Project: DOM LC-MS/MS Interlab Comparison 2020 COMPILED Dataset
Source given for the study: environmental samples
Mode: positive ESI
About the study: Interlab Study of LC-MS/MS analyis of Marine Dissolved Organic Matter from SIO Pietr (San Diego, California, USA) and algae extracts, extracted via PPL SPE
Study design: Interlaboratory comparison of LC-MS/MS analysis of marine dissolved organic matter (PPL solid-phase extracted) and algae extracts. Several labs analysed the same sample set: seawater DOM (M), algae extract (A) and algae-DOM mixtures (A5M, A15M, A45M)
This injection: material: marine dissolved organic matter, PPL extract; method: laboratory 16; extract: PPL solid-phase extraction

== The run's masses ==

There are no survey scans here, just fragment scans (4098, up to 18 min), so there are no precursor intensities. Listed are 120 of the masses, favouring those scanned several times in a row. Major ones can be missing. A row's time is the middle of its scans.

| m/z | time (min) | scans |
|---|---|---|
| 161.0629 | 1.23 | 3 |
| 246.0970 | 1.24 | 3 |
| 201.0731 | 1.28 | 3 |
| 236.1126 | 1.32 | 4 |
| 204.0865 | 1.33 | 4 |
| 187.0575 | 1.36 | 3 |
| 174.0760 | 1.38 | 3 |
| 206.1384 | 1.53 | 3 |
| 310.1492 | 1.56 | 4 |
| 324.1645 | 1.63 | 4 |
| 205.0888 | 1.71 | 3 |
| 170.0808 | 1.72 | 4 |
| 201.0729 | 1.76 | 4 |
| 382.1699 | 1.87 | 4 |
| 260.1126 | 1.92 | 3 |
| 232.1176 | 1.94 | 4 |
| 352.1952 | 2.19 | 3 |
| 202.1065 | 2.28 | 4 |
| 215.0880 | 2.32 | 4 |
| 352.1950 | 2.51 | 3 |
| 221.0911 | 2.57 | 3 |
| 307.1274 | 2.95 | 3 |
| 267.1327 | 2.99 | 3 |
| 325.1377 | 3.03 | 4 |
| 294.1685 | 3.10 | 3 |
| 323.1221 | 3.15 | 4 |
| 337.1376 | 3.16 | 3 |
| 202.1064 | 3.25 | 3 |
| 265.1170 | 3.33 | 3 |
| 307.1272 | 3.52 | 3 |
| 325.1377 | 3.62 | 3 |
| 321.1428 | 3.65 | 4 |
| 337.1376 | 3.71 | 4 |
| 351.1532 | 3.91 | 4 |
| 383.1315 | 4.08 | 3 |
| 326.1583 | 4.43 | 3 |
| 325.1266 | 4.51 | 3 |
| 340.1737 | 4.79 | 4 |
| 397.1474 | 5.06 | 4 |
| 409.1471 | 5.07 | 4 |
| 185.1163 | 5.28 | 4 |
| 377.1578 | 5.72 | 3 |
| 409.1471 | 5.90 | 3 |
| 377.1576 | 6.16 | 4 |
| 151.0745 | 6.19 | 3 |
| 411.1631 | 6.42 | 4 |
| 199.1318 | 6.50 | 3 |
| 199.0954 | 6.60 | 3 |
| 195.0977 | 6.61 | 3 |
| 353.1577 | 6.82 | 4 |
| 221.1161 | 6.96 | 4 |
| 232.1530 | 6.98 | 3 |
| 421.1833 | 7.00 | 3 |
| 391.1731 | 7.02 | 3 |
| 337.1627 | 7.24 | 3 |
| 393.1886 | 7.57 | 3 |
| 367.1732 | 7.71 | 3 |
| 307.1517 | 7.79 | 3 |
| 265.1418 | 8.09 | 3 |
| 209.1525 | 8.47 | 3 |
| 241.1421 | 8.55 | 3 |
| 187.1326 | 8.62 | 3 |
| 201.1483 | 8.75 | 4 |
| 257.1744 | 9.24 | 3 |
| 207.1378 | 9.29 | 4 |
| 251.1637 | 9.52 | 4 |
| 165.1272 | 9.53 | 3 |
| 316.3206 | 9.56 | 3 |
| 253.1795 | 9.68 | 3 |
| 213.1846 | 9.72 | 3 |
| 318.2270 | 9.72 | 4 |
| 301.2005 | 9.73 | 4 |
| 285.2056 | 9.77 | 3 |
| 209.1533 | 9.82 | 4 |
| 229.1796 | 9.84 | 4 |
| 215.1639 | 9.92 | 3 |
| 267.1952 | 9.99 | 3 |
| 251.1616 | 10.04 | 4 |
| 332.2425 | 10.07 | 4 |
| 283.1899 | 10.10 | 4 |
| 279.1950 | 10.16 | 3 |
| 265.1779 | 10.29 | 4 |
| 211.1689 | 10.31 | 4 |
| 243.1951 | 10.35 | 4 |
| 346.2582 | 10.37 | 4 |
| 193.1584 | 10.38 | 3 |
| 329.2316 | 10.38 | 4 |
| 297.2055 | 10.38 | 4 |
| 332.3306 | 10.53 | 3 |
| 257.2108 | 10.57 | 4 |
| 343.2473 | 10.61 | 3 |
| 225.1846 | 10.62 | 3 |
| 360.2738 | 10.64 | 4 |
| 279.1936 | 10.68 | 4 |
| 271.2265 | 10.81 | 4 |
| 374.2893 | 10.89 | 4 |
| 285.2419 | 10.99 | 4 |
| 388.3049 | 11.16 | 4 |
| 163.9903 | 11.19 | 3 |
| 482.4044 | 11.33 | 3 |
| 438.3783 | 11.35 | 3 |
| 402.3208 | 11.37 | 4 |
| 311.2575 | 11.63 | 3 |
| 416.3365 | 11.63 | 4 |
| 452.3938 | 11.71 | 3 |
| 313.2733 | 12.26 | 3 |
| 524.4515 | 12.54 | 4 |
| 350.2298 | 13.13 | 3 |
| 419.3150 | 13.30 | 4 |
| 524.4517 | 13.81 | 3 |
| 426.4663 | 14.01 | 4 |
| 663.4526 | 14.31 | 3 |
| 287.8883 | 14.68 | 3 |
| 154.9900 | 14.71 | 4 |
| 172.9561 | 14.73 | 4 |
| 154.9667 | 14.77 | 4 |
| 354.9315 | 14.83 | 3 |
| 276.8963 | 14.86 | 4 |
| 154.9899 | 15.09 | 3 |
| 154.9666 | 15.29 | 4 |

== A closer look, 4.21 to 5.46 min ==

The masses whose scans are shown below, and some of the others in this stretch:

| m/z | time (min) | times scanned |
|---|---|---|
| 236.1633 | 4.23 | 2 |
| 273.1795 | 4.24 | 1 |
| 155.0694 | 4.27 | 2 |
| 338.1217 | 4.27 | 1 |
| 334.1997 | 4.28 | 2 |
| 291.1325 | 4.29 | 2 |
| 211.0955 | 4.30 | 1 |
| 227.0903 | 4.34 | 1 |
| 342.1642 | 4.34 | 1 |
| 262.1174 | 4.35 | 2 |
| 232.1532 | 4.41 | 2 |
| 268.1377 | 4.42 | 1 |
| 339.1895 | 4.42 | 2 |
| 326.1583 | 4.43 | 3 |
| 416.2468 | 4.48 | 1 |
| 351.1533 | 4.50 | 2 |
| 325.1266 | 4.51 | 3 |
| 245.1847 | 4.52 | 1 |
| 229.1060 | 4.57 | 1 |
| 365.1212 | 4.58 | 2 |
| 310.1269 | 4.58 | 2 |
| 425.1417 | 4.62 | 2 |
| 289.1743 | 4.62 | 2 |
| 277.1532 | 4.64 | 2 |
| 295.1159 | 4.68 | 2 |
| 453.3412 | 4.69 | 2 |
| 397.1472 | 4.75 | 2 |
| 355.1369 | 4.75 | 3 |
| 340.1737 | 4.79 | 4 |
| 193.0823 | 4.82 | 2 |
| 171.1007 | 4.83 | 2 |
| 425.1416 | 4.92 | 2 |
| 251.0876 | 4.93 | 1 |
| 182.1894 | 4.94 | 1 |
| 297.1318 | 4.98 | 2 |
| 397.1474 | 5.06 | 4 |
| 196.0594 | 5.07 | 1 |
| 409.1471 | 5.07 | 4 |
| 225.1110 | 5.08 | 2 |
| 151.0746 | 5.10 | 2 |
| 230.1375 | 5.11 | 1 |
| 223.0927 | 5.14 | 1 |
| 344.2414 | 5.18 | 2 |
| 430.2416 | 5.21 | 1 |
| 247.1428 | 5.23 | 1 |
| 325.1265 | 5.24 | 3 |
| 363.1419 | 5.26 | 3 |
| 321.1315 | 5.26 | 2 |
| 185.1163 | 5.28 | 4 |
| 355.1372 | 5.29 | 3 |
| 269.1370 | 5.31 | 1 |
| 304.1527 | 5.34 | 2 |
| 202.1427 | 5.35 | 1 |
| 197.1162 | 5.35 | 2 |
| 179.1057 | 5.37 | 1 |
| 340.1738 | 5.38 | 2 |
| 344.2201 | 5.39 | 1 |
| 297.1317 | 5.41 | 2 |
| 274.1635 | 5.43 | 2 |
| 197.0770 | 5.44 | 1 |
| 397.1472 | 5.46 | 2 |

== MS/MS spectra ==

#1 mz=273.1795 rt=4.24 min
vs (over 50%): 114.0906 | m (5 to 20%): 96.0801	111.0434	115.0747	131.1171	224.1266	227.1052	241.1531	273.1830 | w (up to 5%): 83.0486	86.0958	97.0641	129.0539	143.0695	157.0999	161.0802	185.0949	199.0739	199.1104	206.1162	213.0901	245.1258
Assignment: Likely formula C13H24N2O4 ([M+H]+, ion C13H25N2O4+). (p = 0.96).
Fragment ions:
96.0801 C6H10N+ loss of C7H15NO4
111.0434 C6H7O2+ loss of C7H18N2O2
114.0906 C6H12NO+ loss of C7H13NO3
115.0747 C6H11O2+ loss of C7H14N2O2
129.0539 C6H9O3+ loss of C7H16N2O
131.1171 C6H15N2O+ loss of C7H10O3
224.1266 C12H18NO3+
241.1531 C12H21N2O3+ loss of CH4O
273.1830 C13H25N2O4+ (precursor)
Chance of each structure for C13H24N2O4 [M+H]+:
NC(=O)CCCCCNC(=O)CCCCCC(=O)O (in silico): 7%
COC(=O)CCCCC(=O)NCCCCCC(N)=O (in silico): 5%
something else: 88%

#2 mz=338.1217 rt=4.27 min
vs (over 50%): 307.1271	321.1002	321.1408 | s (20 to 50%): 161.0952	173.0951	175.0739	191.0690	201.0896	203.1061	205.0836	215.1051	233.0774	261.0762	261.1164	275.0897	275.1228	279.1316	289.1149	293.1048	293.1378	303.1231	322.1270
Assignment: Not annotated.

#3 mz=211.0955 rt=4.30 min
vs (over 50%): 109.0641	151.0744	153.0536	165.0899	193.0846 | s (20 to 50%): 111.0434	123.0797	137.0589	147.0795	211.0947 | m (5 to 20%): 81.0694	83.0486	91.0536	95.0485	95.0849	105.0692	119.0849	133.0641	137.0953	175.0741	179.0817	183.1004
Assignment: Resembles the [M+H-H2O]+ spectrum of artemisinin (CC1CCC2C(C)C(=O)OC3OC4(C)CCC1C32OO4, m/z 265.1434); the precursor differs by -C4H6. That gives C11H15O4+. Treat the relationship as a lead only.
Fragment ions:
81.0694 C6H9+ loss of C5H6O4
91.0536 C7H7+ loss of C4H8O4
95.0485 C6H7O+ loss of C5H8O3
95.0849 C7H11+ loss of C4H4O4
105.0692 C8H9+ loss of C3H6O4
109.0641 C7H9O+ loss of C4H6O3
111.0434 C6H7O2+ loss of C5H8O2
119.0849 C9H11+ loss of C2H4O4
123.0797 C8H11O+ loss of C3H4O3
133.0641 C9H9O+ loss of C2H6O3
137.0589 C8H9O2+ loss of C3H6O2
137.0953 C9H13O+ loss of C2H2O3
147.0795 C10H11O+ loss of CH2O2 + H2O
151.0744 C9H11O2+ loss of C2H4O2
153.0536 C8H9O3+ loss of C3H6O
165.0899 C10H13O2+ loss of CH2O2
175.0741 C11H11O2+ loss of 2 H2O
183.1004 C10H15O3+ loss of CO
193.0846 C11H13O3+ loss of H2O
211.0947 C11H15O4+ (precursor)

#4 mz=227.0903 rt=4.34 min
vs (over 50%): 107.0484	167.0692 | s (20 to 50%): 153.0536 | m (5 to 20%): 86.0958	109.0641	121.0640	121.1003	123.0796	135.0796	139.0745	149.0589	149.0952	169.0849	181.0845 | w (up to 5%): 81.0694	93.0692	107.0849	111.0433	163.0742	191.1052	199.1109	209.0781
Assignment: Likely formula C11H14O5 ([M+H]+, ion C11H15O5+). (p = 0.88).
Fragment ions:
81.0694 C6H9+ loss of C5H6O5
93.0692 C7H9+ loss of C4H6O5
107.0484 C7H7O+ loss of C4H8O4
107.0849 C8H11+ loss of C3H4O5
109.0641 C7H9O+ loss of C4H6O4
111.0433 C6H7O2+ loss of C5H8O3
121.0640 C8H9O+ loss of C3H6O4
121.1003 C9H13+ loss of C2H2O5
123.0796 C8H11O+ loss of C3H4O4
135.0796 C9H11O+ loss of C2H4O4
139.0745 C8H11O2+ loss of C3H4O3
149.0589 C9H9O2+ loss of C2H6O3
149.0952 C10H13O+ loss of CH2O4
153.0536 C8H9O3+ loss of C3H6O2
163.0742 C10H11O2+ loss of CH2O2 + H2O
167.0692 C9H11O3+ loss of C2H4O2
169.0849 C9H13O3+ loss of C2H2O2
181.0845 C10H13O3+ loss of CH2O2

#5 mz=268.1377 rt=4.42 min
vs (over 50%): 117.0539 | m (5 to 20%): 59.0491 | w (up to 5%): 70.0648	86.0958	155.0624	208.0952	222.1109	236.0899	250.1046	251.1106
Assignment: Likely formula C10H18O7 ([M+NH4]+, ion C10H22NO7+). (p = 0.97).
Fragment ions:
59.0491 C3H7O+
117.0539 C5H9O3+ loss of C5H13NO4

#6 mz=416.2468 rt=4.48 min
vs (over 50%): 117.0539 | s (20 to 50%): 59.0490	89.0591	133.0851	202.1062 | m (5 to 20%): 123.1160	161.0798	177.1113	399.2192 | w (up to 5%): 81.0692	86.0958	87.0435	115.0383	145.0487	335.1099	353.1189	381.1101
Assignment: The ion is C17H38NO10+. (p = 0.99). Class: Carboxylic acids and derivatives.
Fragment ions:
59.0490 C3H7O+
89.0591 C4H9O2+
117.0539 C5H9O3+
123.1160 C9H15+
133.0851 C6H13O3+
145.0487 C6H9O4+
161.0798 C7H13O4+
177.1113 C8H17O4+
202.1062 C9H16NO4+

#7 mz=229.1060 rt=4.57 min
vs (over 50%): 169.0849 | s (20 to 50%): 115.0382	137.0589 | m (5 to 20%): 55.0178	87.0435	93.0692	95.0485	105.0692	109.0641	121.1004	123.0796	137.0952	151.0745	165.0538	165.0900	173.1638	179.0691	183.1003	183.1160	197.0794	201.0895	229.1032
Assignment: Likely formula C11H16O5 ([M+H]+, ion C11H17O5+). (p = 0.89).
Fragment ions:
55.0178 C3H3O+ loss of C8H14O4
87.0435 C4H7O2+ loss of C7H10O3
93.0692 C7H9+ loss of C4H8O5
95.0485 C6H7O+ loss of C5H10O4
105.0692 C8H9+ loss of C3H8O5
109.0641 C7H9O+ loss of C4H8O4
115.0382 C5H7O3+ loss of C6H10O2
121.1004 C9H13+ loss of C2H4O5
123.0796 C8H11O+ loss of C3H6O4
137.0589 C8H9O2+ loss of C3H8O3
137.0952 C9H13O+ loss of C2H4O4
151.0745 C9H11O2+ loss of C2H6O3
165.0538 C9H9O3+
165.0900 C10H13O2+ loss of CH2O2 + H2O
169.0849 C9H13O3+ loss of C2H4O2
179.0691 C10H11O3+
183.1003 C10H15O3+ loss of CH2O2
197.0794 C10H13O4+ loss of CH4O

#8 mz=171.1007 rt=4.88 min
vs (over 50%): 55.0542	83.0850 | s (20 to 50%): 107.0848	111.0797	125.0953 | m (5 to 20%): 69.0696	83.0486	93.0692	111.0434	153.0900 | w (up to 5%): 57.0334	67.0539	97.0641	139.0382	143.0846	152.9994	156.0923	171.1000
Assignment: Level 3: related to the [M+H-H2O]+ ion of Suberic acid, O=C(O)CCCCCCC(=O)O, with +CH2 (+14.0157 Da). Ion formula C9H15O3+. Treat the relationship as a lead only.
Fragment ions:
55.0542 C4H7+ loss of C5H8O3
67.0539 C5H7+ loss of C4H8O3
69.0696 C5H9+ loss of C4H6O3
83.0850 C6H11+ loss of C3H4O3
93.0692 C7H9+ loss of C2H6O3
97.0641 C6H9O+ loss of C3H6O2
107.0848 C8H11+ loss of CH2O2 + H2O
111.0797 C7H11O+ loss of C2H4O2
125.0953 C8H13O+ loss of CH2O2
153.0900 C9H13O2+ loss of H2O
171.1000 C9H15O3+ (precursor)

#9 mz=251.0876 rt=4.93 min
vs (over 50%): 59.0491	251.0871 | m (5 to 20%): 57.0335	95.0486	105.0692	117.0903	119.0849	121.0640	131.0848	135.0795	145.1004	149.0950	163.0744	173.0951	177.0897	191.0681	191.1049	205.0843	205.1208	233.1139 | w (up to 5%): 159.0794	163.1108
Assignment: Ion formula probably C11H16NaO5+. Another ion of the same compound would help confirm this. (p = 0.87).
Fragment ions:
57.0335 C3H5O+ loss of C8H11NaO4
59.0491 C3H7O+ loss of C8H9NaO4
95.0486 C6H7O+ loss of C5H9NaO4
105.0692 C8H9+ loss of C3H7NaO5
117.0903 C6H13O2+ loss of C5H3NaO3
119.0849 C9H11+ loss of C2H5NaO5
121.0640 C8H9O+ loss of C3H7NaO4
131.0848 C10H11+
135.0795 C9H11O+ loss of C2H5NaO4
149.0950 C10H13O+ loss of CH3NaO4
159.0794 C11H11O+
163.0744 C10H11O2+
177.0897 C11H13O2+
191.0681 C9H12NaO3+ loss of C2H4O2
251.0871 C11H16NaO5+ (precursor)

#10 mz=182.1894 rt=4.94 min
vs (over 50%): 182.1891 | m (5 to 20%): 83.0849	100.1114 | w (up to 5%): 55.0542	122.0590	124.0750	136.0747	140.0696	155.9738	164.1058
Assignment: The ion is C12H24N+. (p = 1.00).
Fragment ions:
55.0542 C4H7+ loss of C8H17N
83.0849 C6H11+ loss of C6H13N
100.1114 C6H14N+ loss of C6H10
182.1891 C12H24N+ (precursor)

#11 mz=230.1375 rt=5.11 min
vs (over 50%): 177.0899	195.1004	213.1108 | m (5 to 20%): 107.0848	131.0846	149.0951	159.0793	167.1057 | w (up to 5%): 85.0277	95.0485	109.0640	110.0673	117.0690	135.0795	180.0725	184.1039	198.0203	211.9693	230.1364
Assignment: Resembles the [M+NH4]+ spectrum of Isolactarorufin (CC1(C)CC2C(C1)C(C)(O)C13CC1(COC3=O)C2O, m/z 284.1856); the precursor differs by -C4H6. Ion C11H20NO4+, neutral C11H16O4. The formula is firmer than the structure.
Fragment ions:
95.0485 C6H7O+ loss of C5H13NO3
107.0848 C8H11+ loss of C3H9NO4
109.0640 C7H9O+ loss of C4H11NO3
117.0690 C9H9+
131.0846 C10H11+
135.0795 C9H11O+
149.0951 C10H13O+
159.0793 C11H11O+
167.1057 C10H15O2+ loss of CH5NO2
177.0899 C11H13O2+ loss of 2 H2O + NH3
195.1004 C11H15O3+ loss of H2O + NH3
213.1108 C11H17O4+ loss of NH3
230.1364 C11H20NO4+ (precursor)

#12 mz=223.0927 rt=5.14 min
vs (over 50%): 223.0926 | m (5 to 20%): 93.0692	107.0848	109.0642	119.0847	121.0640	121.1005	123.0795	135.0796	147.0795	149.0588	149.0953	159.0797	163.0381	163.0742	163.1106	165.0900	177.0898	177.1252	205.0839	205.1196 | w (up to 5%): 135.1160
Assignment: Likely formula C10H16O4 ([M+Na]+, ion C10H16NaO4+). (p = 0.87).
Fragment ions:
93.0692 C7H9+ loss of C3H7NaO4
107.0848 C8H11+ loss of C2H5NaO4
109.0642 C7H9O+ loss of C3H7NaO3
119.0847 C9H11+
121.0640 C8H9O+
121.1005 C9H13+ loss of CH3NaO4
123.0795 C8H11O+ loss of C2H5NaO3
135.0796 C9H11O+
147.0795 C10H11O+
149.0588 C9H9O2+
149.0953 C10H13O+
163.0742 C10H11O2+
165.0900 C10H13O2+
205.0839 C10H14NaO3+ loss of H2O
223.0926 C10H16NaO4+ (precursor)
Chance of each structure for C10H16O4 [M+Na]+:
Camphoric acid, CC1(C(=O)O)CCC(C(=O)O)C1(C)C: 10%
something else: 90%

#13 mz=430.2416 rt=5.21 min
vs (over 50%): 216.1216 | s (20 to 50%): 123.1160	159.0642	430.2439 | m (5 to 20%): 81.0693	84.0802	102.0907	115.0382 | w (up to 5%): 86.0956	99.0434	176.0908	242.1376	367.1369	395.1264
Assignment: Tentatively COC(=O)CCC(=O)OCCN1C(C)(C)CC(OC(=O)CCC(=O)OC)CC1(C)C (C21H35NO8, [M+H]+). (p = 0.66).
Fragment ions:
81.0693 C6H9+
84.0802 C5H10N+
99.0434 C5H7O2+
102.0907 C5H12NO+
115.0382 C5H7O3+
123.1160 C9H15+
159.0642 C7H11O4+
176.0908 C7H14NO4+
216.1216 C10H18NO4+
242.1376 C12H20NO4+ loss of C9H16O4
430.2439 C21H36NO8+ (precursor)
Chance of each structure for C21H35NO8 [M+H]+:
COC(=O)CCC(=O)OCCN1C(C)(C)CC(OC(=O)CCC(=O)OC)CC1(C)C: 66%
something else: 34%

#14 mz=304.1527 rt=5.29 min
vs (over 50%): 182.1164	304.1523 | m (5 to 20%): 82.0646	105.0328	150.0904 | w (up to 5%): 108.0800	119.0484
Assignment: C17H21NO4, seen as [M+H]+. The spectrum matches Cocaine, COC(=O)C1C(OC(=O)c2ccccc2)CC2CCC1N2C (MSI level 2). No standard was run, so an isomer is possible.
Fragment ions:
82.0646 C5H8N+
105.0328 C7H5O+ benzoyl
108.0800 C7H10N+ loss of C10H12O4
119.0484 C8H7O+ loss of C9H15NO3
150.0904 C9H12NO+ loss of C8H10O3
182.1164 C10H16NO2+ loss of C7H6O2
304.1523 C17H22NO4+ (precursor)

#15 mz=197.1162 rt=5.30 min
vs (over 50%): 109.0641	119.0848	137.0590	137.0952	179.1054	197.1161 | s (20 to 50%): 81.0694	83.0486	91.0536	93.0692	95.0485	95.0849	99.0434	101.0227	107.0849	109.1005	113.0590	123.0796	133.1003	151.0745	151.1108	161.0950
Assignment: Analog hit: 5-(6-Methyl-6-hydroxyheptyl)furan-2(5H)-one | CC(C)(O)CCCCCC1C=CC(=O)O1 | [M+H-H2O]+ | delta +1.9793 | +O -CH2. That gives C11H17O3+. The link is tentative.
Fragment ions:
81.0694 C6H9+ loss of C5H8O3
83.0486 C5H7O+ loss of C6H10O2
93.0692 C7H9+ loss of C4H8O3
95.0485 C6H7O+ loss of C5H10O2
95.0849 C7H11+ loss of C4H6O3
99.0434 C5H7O2+ loss of C6H10O
101.0227 C4H5O3+ loss of C7H12
107.0849 C8H11+ loss of C3H6O3
109.0641 C7H9O+ loss of C4H8O2
109.1005 C8H13+ loss of C3H4O3
113.0590 C6H9O2+ loss of C5H8O
119.0848 C9H11+ loss of C2H6O3
123.0796 C8H11O+ loss of C3H6O2
133.1003 C10H13+ loss of CH2O2 + H2O
137.0590 C8H9O2+ loss of C3H8O
137.0952 C9H13O+ loss of C2H4O2
151.0745 C9H11O2+ loss of C2H6O
151.1108 C10H15O+ loss of CH2O2
161.0950 C11H13O+ loss of 2 H2O
179.1054 C11H15O2+ loss of H2O
197.1161 C11H17O3+ (precursor)

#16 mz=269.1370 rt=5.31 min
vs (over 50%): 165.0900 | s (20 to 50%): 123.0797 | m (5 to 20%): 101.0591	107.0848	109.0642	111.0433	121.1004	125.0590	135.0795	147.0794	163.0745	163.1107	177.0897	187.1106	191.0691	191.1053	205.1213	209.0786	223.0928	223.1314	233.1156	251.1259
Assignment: Likely formula C14H20O5 ([M+H]+, ion C14H21O5+). (p = 0.96).
Fragment ions:
101.0591 C5H9O2+ loss of C9H12O3
107.0848 C8H11+ loss of C6H10O5
109.0642 C7H9O+ loss of C7H12O4
111.0433 C6H7O2+ loss of C8H14O3
121.1004 C9H13+ loss of C5H8O5
123.0797 C8H11O+ loss of C6H10O4
125.0590 C7H9O2+ loss of C7H12O3
135.0795 C9H11O+ loss of C5H10O4
147.0794 C10H11O+ loss of C4H10O4
163.0745 C10H11O2+ loss of C4H10O3
163.1107 C11H15O+ loss of C3H6O4
165.0900 C10H13O2+ loss of C4H8O3
177.0897 C11H13O2+ loss of C3H8O3
187.1106 C13H15O+
191.0691 C11H11O3+
191.1053 C12H15O2+ loss of C2H6O3
205.1213 C13H17O2+ loss of CH2O2 + H2O
223.1314 C13H19O3+ loss of CH2O2
233.1156 C14H17O3+ loss of 2 H2O

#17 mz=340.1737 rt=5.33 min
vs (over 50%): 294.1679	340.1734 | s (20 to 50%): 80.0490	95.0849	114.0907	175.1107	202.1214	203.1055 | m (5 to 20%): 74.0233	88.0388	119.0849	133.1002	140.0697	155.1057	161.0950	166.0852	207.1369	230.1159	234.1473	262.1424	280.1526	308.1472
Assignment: Likely formula C17H25NO6 ([M+H]+, ion C17H26NO6+). (p = 0.96).
Fragment ions:
74.0233 C2H4NO2+
80.0490 C5H6N+
88.0388 C3H6NO2+
95.0849 C7H11+
114.0907 C6H12NO+
119.0849 C9H11+
133.1002 C10H13+
140.0697 C7H10NO2+
155.1057 C9H15O2+ loss of C8H11NO4
161.0950 C11H13O+ loss of C6H13NO5
166.0852 C9H12NO2+ loss of C8H14O4
175.1107 C12H15O+ loss of C5H11NO5
202.1214 C13H16NO+ loss of C4H10O5
203.1055 C13H15O2+ loss of C4H11NO4
207.1369 C13H19O2+ loss of C4H7NO4
234.1473 C14H20NO2+ loss of C3H6O4
262.1424 C15H20NO3+ loss of C2H6O3
280.1526 C15H22NO4+ loss of C2H4O2
294.1679 C16H24NO4+ loss of CH2O2
308.1472 C16H22NO5+ loss of CH4O
340.1734 C17H26NO6+ (precursor)

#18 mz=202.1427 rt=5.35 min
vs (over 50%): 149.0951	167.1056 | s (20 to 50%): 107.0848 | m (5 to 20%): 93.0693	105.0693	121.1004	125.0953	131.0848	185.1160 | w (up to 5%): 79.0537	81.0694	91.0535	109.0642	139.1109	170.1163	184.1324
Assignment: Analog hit: a known compound | CC(C)(O)C1CC=C(CCO)C(O)C1 | [M+NH4]+ | delta -16.0313 | -CH4. Formula C10H16O3, [M+NH4]+. The scaffold is a hypothesis.
Fragment ions:
79.0537 C6H7+
81.0694 C6H9+ loss of C4H11NO3
91.0535 C7H7+
93.0693 C7H9+
105.0693 C8H9+
107.0848 C8H11+
109.0642 C7H9O+
121.1004 C9H13+
125.0953 C8H13O+ loss of C2H7NO2
131.0848 C10H11+
149.0951 C10H13O+ loss of 2 H2O + NH3
167.1056 C10H15O2+ loss of H2O + NH3

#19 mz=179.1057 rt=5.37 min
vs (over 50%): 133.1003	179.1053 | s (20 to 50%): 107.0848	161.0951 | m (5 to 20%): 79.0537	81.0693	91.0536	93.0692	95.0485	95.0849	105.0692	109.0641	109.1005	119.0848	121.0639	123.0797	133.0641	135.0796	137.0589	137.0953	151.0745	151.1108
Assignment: The ion is C11H15O2+. (p = 1.00).
Fragment ions:
79.0537 C6H7+ loss of C5H8O2
81.0693 C6H9+ loss of C5H6O2
91.0536 C7H7+ loss of C4H8O2
93.0692 C7H9+ loss of C4H6O2
95.0485 C6H7O+ loss of C5H8O
95.0849 C7H11+ loss of C4H4O2
105.0692 C8H9+ loss of C3H6O2
107.0848 C8H11+ loss of C3H4O2
109.0641 C7H9O+ loss of C4H6O
109.1005 C8H13+ loss of C3H2O2
119.0848 C9H11+ loss of C2H4O2
121.0639 C8H9O+ loss of C3H6O
123.0797 C8H11O+ loss of C3H4O
133.0641 C9H9O+ loss of C2H6O
133.1003 C10H13+ loss of CH2O2
135.0796 C9H11O+ loss of C2H4O
137.0589 C8H9O2+ loss of C3H6
137.0953 C9H13O+ loss of C2H2O
151.0745 C9H11O2+ loss of C2H4
151.1108 C10H15O+ loss of CO
161.0951 C11H13O+ loss of H2O
179.1053 C11H15O2+ (precursor)

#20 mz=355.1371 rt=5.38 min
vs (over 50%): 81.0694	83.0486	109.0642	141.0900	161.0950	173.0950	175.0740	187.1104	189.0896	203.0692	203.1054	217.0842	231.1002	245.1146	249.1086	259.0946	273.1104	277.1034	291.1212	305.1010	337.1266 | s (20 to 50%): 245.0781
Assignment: Likely formula C17H22O8 ([M+H]+, ion C17H23O8+). (p = 0.93).
Fragment ions:
81.0694 C6H9+
83.0486 C5H7O+
109.0642 C7H9O+
141.0900 C8H13O2+
161.0950 C11H13O+ loss of C6H10O7
173.0950 C12H13O+ loss of C5H10O7
175.0740 C11H11O2+ loss of C6H12O6
187.1104 C13H15O+ loss of C4H8O7
189.0896 C12H13O2+ loss of C5H10O6
203.0692 C12H11O3+ loss of C5H12O5
203.1054 C13H15O2+ loss of C4H8O6
231.1002 C14H15O3+ loss of C3H8O5
273.1104 C16H17O4+
291.1212 C16H19O5+ loss of CH2O2 + H2O
305.1010 C16H17O6+
337.1266 C17H21O7+ loss of H2O
Chance of each structure for C17H22O8 [M+H]+:
COC(=O)C1C2(C)C(=O)OC(O)C2(C)C2(O)CCC3(C)OC(=O)CC132: 6%
COC1C(=O)OC2OC(=O)C34CC(=O)OC3CC(OC)(C(C)(C)C)C214: 4%
something else: 90%

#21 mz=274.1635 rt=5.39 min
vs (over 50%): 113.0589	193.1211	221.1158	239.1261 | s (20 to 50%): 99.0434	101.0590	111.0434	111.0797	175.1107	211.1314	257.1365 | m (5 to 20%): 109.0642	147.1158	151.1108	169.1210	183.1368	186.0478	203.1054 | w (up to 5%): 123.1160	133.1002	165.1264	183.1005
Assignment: Likely formula C13H20O5 ([M+NH4]+, ion C13H24NO5+). (p = 0.99).
Fragment ions:
99.0434 C5H7O2+ loss of C8H17NO3
101.0590 C5H9O2+ loss of C8H15NO3
109.0642 C7H9O+ loss of C6H15NO4
111.0434 C6H7O2+ loss of C7H17NO3
111.0797 C7H11O+ loss of C6H13NO4
113.0589 C6H9O2+ loss of C7H15NO3
123.1160 C9H15+ loss of C4H9NO5
147.1158 C11H15+
151.1108 C10H15O+ loss of C3H9NO4
165.1264 C11H17O+ loss of C2H7NO4
169.1210 C10H17O2+ loss of C3H7NO3
175.1107 C12H15O+
183.1005 C10H15O3+ loss of C3H9NO2
183.1368 C11H19O2+ loss of C2H5NO3
193.1211 C12H17O2+
203.1054 C13H15O2+
211.1314 C12H19O3+ loss of CH5NO2
221.1158 C13H17O3+ loss of 2 H2O + NH3
239.1261 C13H19O4+ loss of H2O + NH3
Chance of each structure for C13H20O5 [M+NH4]+:
CC1CC(C)(C2OC(=O)C(C)C(O)C2C)OC1=O: 37%
CC(=O)C1(C)CC2(O)CC(C)(C(C)=O)OC2(C)O1: 8%
something else: 55%

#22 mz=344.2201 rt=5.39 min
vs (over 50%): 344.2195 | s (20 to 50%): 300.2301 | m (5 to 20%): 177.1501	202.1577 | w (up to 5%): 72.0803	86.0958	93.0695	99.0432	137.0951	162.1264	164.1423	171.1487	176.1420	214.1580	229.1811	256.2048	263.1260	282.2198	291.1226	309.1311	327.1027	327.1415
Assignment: The ion is C21H30NO3+. (p = 1.00).
Fragment ions:
72.0803 C4H10N+
86.0958 C5H12N+
93.0695 C7H9+
99.0432 C5H7O2+
137.0951 C9H13O+
162.1264 C11H16N+ loss of C10H14O3
164.1423 C11H18N+ loss of C10H12O3
176.1420 C12H18N+ loss of C9H12O3
177.1501 C12H19N+•
202.1577 C14H20N+ loss of C7H10O3
256.2048 C18H26N+ loss of C3H4O3
282.2198 C20H28N+ loss of CH2O3
300.2301 C20H30NO+ loss of CO2
344.2195 C21H30NO3+ (precursor)

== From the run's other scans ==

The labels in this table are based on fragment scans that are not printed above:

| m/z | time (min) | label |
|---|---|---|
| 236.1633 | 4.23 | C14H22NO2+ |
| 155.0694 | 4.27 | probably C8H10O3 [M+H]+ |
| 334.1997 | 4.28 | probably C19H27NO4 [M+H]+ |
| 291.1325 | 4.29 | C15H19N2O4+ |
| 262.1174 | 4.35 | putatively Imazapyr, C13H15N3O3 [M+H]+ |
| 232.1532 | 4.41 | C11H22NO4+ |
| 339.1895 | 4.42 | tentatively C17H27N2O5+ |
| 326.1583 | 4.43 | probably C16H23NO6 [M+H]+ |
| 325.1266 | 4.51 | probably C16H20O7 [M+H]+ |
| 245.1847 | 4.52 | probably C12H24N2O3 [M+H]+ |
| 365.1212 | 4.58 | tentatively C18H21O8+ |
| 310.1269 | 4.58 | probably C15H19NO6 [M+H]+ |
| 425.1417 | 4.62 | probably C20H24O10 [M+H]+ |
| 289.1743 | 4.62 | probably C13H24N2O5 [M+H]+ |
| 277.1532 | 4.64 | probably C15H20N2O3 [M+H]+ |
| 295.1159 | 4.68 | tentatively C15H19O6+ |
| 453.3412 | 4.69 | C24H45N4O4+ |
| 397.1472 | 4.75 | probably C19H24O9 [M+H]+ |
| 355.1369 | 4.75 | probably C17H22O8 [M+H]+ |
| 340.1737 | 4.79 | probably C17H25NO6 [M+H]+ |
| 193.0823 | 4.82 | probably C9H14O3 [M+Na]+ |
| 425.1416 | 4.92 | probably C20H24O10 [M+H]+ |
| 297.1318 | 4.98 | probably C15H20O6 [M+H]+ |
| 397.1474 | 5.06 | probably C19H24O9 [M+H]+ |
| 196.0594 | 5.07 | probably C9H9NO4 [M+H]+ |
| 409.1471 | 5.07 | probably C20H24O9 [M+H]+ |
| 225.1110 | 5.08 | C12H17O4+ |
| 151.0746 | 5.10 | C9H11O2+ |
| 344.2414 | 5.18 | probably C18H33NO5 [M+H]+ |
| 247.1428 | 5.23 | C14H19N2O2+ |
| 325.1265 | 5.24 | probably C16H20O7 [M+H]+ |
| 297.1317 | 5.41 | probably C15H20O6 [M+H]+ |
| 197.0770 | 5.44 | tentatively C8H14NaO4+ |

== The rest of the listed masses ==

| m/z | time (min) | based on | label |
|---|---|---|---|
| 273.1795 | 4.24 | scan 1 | probably C13H24N2O4 [M+H]+ |
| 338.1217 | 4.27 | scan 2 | unknown |
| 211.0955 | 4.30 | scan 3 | C11H15O4+ |
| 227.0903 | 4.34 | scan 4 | probably C11H14O5 [M+H]+ |
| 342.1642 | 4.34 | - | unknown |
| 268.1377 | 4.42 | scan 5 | probably C10H18O7 [M+NH4]+ |
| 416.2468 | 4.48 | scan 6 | C17H38NO10+, in a PEG-type series, so probably a contaminant |
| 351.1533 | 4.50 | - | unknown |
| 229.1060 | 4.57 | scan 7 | probably C11H16O5 [M+H]+ |
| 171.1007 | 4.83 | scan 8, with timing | probably [M+H]+ of the molecule that gives 193.0823 (C9H14O3) |
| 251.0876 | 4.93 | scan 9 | tentatively C11H16NaO5+ |
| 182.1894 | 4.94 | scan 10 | C12H24N+ |
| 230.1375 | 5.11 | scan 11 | probably C11H16O4 [M+NH4]+ |
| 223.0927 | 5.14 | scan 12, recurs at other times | probably C10H16O4 [M+Na]+ (perhaps background, or a peak's tail) |
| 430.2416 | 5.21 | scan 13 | tentatively COC(=O)CCC(=O)OCCN1C(C)(C)CC(OC(=O)CCC(=O)OC)CC1(C)C, C21H35NO8 [M+H]+, usually a lab contaminant |
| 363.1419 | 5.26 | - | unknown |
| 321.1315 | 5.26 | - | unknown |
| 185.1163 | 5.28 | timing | probably [M+H]+ of the molecule that gives 202.1427 (C10H16O3) |
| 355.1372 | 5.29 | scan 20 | probably C17H22O8 [M+H]+ |
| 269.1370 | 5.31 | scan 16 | probably C14H20O5 [M+H]+ |
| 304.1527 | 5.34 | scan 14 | putatively Cocaine, C17H21NO4 [M+H]+ |
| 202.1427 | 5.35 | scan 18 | probably C10H16O3 [M+NH4]+ |
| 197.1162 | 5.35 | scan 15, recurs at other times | C11H17O3+ (perhaps background, or a peak's tail) |
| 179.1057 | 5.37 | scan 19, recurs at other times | C11H15O2+ (perhaps background, or a peak's tail) |
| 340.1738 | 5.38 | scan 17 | probably C17H25NO6 [M+H]+ |
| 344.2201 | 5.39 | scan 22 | C21H30NO3+ |
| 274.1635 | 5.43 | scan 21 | probably C13H20O5 [M+NH4]+ |
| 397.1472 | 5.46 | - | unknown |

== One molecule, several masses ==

- At 4.82 min, 2 masses probably come from one molecule, C9H14O3: 193.0823 [M+Na]+ and 171.1007 [M+H]+.
- At 5.35 min, 2 masses probably come from one molecule, C10H16O3: 202.1427 [M+NH4]+ and 185.1163 [M+H]+.